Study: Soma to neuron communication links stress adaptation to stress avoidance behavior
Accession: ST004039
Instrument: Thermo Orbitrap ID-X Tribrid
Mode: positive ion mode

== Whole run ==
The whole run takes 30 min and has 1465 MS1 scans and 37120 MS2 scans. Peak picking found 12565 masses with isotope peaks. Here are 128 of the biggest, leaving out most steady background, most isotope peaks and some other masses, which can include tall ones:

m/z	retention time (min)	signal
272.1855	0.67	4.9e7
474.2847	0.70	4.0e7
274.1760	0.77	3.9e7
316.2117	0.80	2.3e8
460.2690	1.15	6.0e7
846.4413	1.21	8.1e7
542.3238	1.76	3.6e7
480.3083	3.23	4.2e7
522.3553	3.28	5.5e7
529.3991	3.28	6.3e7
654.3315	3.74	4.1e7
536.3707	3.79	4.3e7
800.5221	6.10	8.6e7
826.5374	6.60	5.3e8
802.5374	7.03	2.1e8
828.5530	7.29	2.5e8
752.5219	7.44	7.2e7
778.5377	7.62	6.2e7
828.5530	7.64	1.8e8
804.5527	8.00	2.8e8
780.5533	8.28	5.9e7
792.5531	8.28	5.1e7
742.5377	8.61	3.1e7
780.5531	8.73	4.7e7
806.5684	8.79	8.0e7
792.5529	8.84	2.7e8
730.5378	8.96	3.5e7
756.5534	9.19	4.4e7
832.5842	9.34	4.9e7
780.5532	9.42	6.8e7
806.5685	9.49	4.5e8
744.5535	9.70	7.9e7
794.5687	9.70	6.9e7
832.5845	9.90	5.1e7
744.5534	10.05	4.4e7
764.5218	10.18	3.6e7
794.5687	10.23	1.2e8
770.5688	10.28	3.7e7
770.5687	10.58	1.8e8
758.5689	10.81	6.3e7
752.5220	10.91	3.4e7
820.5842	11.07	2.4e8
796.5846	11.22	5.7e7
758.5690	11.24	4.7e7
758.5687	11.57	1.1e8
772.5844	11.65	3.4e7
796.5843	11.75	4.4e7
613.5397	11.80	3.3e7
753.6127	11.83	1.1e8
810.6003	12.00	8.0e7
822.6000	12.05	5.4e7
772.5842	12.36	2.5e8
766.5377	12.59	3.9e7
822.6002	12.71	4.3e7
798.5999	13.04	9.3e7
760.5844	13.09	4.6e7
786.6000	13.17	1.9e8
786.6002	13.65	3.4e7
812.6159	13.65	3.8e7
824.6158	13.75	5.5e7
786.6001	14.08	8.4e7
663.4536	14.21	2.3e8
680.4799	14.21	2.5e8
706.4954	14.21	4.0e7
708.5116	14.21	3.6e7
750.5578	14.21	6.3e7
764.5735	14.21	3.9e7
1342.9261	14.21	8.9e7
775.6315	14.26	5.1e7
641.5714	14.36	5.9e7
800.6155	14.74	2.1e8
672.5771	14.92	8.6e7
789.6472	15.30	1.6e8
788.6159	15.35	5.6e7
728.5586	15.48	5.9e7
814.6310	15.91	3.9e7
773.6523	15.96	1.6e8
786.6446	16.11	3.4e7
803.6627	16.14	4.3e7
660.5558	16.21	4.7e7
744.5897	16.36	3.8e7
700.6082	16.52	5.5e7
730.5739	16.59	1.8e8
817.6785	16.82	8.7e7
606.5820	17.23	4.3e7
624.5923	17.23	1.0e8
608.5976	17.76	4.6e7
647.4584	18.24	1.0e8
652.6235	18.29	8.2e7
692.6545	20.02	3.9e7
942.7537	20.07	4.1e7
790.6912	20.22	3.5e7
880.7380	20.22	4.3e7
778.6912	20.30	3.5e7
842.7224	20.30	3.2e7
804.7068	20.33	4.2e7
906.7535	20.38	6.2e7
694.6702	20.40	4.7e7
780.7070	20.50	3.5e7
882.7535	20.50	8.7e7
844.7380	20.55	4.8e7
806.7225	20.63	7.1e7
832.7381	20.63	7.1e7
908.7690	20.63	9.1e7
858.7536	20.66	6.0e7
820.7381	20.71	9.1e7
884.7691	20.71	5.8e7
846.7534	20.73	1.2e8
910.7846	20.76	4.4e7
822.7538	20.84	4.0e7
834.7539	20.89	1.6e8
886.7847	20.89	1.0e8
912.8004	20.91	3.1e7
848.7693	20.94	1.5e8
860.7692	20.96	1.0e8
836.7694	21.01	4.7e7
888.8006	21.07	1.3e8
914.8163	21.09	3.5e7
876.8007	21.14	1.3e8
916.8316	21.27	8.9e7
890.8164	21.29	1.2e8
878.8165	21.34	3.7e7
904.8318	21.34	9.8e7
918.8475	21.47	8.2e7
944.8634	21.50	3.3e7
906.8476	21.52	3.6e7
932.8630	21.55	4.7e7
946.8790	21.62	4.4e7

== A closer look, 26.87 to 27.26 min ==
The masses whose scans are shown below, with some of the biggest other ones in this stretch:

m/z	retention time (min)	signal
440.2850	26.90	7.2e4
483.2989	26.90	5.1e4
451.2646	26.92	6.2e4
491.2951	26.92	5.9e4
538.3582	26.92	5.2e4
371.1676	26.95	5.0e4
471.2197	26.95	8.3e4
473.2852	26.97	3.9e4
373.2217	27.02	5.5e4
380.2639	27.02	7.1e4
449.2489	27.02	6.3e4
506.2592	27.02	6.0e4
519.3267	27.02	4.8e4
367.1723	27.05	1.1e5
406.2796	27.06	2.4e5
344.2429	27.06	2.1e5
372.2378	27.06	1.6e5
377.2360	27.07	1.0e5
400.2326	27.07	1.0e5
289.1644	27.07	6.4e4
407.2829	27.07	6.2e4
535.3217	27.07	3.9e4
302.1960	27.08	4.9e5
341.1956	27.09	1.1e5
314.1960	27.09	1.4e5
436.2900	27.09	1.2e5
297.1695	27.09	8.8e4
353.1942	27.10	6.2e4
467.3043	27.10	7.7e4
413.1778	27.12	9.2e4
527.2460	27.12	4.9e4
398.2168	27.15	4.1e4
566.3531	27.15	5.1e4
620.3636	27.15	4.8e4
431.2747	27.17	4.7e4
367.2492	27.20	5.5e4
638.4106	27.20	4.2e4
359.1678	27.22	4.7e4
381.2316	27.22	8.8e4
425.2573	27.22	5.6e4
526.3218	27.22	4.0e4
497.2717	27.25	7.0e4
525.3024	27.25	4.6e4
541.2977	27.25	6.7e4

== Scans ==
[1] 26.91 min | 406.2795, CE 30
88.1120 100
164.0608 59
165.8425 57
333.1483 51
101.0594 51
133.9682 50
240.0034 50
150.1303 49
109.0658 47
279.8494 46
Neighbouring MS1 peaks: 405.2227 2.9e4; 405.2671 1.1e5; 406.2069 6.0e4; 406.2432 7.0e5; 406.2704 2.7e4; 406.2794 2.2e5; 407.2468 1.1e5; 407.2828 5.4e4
Tentative composition C20H40NO7+. This scan alone may not settle the call. Much of the strong signal is not assigned to this ion. The spectrum may be mixed.

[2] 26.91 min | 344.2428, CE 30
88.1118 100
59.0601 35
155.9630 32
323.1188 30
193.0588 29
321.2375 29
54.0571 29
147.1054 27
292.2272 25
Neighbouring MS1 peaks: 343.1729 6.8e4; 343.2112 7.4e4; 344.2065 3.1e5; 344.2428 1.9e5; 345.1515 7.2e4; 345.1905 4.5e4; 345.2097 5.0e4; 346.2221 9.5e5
Tentative composition C18H34NO5+. This scan alone may not settle the call. Much of the strong signal is not assigned to this ion. The spectrum may be mixed.

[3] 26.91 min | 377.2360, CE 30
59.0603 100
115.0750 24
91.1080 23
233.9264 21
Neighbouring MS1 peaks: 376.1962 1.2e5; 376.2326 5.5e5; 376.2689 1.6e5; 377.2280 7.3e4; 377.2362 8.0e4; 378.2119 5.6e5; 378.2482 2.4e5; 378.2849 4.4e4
Tentative composition C18H34NO7+. The selected precursor is its M+1 isotope peak. The spectrum may be mixed.

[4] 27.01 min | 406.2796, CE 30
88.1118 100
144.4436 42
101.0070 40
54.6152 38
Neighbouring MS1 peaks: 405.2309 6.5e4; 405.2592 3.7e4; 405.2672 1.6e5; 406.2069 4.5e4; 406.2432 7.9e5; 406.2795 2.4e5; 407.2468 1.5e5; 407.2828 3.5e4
Tentative composition C20H40NO7+. This scan alone may not settle the call. Much of the strong signal is not assigned to this ion. The spectrum may be mixed.

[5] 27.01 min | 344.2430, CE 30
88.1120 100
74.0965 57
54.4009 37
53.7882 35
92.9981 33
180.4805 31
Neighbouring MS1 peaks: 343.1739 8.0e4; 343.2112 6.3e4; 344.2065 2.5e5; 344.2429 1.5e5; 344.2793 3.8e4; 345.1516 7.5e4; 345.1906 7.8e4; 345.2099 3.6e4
Tentative composition C18H34NO5+. The spectrum may be mixed.
Annotated peaks: 74.0965 C4H12N+ | 88.1120 C5H14N+

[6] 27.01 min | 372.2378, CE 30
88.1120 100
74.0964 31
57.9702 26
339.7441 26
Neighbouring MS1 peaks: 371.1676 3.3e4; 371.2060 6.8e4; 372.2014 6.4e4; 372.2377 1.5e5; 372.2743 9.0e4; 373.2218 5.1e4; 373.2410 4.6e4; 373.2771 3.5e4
Tentative composition C19H34NO6+. This scan alone may not settle the call. The spectrum may be mixed.
Annotated peaks: 74.0964 C4H12N+ | 88.1120 C5H14N+

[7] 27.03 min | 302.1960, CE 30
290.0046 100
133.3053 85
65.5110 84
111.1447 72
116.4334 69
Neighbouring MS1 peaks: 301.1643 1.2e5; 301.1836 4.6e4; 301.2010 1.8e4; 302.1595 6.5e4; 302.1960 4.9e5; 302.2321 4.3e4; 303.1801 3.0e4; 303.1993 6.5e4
The ion is C15H28NO5+. This scan alone may not settle the call. Much of the strong signal is not assigned to this ion.

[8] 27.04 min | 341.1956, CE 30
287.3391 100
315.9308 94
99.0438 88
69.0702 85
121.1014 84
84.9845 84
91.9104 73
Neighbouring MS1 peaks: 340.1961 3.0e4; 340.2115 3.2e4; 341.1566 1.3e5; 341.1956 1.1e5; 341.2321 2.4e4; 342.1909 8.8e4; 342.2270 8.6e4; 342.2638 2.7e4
Tentative composition C18H29O6+. This scan alone may not settle the call. Much of the strong signal is not assigned to this ion. The spectrum may be mixed.

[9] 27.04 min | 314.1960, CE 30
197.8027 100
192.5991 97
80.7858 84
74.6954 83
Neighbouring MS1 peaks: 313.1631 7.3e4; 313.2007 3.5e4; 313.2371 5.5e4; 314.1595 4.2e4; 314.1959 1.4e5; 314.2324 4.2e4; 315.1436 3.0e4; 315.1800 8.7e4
Tentative composition C16H28NO5+. This ion alone may not settle the call. Much of the strong signal is not assigned to this ion.

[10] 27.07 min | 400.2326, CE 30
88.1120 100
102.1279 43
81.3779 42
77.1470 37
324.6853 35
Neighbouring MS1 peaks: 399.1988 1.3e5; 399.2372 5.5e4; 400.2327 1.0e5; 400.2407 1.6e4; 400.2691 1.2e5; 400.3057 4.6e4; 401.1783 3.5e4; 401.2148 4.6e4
Tentative composition C20H34NO7+. The spectrum may be mixed.
Annotated peaks: 88.1120 C5H14N+ | 102.1279 C6H16N+
Possible structures for C20H33NO7 [M+H]+ (probability): 0.37 candoxatrilat, COCCOCC(CC1(C(=O)NC2CCC(C(=O)O)CC2)CCCC1)C(=O)O | 0.63 not listed

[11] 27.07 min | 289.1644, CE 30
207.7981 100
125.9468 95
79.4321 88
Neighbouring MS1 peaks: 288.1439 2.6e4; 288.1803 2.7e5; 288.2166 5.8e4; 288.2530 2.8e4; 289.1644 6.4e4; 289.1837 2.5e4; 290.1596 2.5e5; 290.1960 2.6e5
Tentative composition C14H25O6+. This ion alone may not settle the call. Much of the strong signal is not assigned to this ion.

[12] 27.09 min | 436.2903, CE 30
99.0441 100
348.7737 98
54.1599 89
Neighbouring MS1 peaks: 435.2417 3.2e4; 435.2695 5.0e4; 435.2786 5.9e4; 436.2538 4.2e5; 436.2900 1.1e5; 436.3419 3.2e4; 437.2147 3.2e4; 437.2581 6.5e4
Tentative composition C21H42NO8+. This ion alone may not settle the call. Much of the strong signal is not assigned to this ion. The spectrum may be mixed.

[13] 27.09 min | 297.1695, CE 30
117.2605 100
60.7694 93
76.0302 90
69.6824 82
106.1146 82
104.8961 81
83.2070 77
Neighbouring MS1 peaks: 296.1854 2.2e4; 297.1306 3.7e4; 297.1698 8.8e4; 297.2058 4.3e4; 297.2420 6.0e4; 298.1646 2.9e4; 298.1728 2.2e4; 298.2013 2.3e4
Tentative composition C16H25O5+. This ion alone may not settle the call. Much of the strong signal is not assigned to this ion. The spectrum may be mixed.

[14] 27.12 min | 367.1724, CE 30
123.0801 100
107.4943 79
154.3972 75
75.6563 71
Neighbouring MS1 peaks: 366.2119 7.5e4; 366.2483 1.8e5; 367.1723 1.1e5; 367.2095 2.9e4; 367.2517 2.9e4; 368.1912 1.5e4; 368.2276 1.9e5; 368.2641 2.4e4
The ion is C17H28NaO7+. This ion alone may not settle the call. Much of the strong signal is not assigned to this ion.

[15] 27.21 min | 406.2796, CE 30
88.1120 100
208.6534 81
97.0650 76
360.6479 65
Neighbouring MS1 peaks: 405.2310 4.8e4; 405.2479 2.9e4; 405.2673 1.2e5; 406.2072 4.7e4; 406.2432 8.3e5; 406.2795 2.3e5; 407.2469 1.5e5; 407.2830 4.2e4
Tentative composition C20H40NO7+. This scan alone may not settle the call. The spectrum may be mixed.
Annotated peaks: 88.1120 C5H14N+ | 97.0650 C6H9O+

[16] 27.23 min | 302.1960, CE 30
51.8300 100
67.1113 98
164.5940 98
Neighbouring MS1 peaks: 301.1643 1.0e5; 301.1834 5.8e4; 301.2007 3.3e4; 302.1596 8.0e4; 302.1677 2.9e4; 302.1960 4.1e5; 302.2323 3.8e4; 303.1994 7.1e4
Tentative composition C15H28NO5+. This scan alone may not settle the call. Much of the strong signal is not assigned to this ion.

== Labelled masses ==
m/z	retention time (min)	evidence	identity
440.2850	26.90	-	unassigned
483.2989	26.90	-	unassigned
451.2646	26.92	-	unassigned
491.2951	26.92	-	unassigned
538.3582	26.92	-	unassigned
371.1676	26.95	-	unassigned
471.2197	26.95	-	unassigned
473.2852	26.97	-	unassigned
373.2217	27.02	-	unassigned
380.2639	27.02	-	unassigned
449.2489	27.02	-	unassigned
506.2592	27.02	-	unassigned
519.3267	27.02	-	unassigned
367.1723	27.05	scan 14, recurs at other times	probably C17H28NaO7+ (the spectrum may be mixed) (perhaps background, or a peak's tail)
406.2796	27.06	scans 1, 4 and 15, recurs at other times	tentatively C20H40NO7+ (the spectrum may be mixed) (perhaps background, or a peak's tail)
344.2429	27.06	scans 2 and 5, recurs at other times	tentatively C18H34NO5+ (the spectrum may be mixed) (perhaps background, or a peak's tail)
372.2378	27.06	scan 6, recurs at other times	tentatively C19H34NO6+ (the spectrum may be mixed) (perhaps background, or a peak's tail)
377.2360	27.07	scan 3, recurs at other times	perhaps an isotope peak of C18H34NO7+ (perhaps background, or a peak's tail)
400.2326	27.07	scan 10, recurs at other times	tentatively C20H34NO7+ (the spectrum may be mixed) (perhaps background, or a peak's tail)
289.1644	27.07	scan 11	tentatively C14H25O6+ (the spectrum may be mixed)
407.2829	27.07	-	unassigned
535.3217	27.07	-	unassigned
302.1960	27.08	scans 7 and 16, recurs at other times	probably C15H28NO5+ (the spectrum may be mixed) (perhaps background, or a peak's tail)
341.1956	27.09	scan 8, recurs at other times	tentatively C18H29O6+ (the spectrum may be mixed) (perhaps background, or a peak's tail)
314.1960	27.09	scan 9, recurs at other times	tentatively C16H28NO5+ (the spectrum may be mixed) (perhaps background, or a peak's tail)
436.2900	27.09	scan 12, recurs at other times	tentatively C21H42NO8+ (the spectrum may be mixed) (perhaps background, or a peak's tail)
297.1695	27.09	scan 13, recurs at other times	tentatively C16H25O5+ (the spectrum may be mixed) (perhaps background, or a peak's tail)
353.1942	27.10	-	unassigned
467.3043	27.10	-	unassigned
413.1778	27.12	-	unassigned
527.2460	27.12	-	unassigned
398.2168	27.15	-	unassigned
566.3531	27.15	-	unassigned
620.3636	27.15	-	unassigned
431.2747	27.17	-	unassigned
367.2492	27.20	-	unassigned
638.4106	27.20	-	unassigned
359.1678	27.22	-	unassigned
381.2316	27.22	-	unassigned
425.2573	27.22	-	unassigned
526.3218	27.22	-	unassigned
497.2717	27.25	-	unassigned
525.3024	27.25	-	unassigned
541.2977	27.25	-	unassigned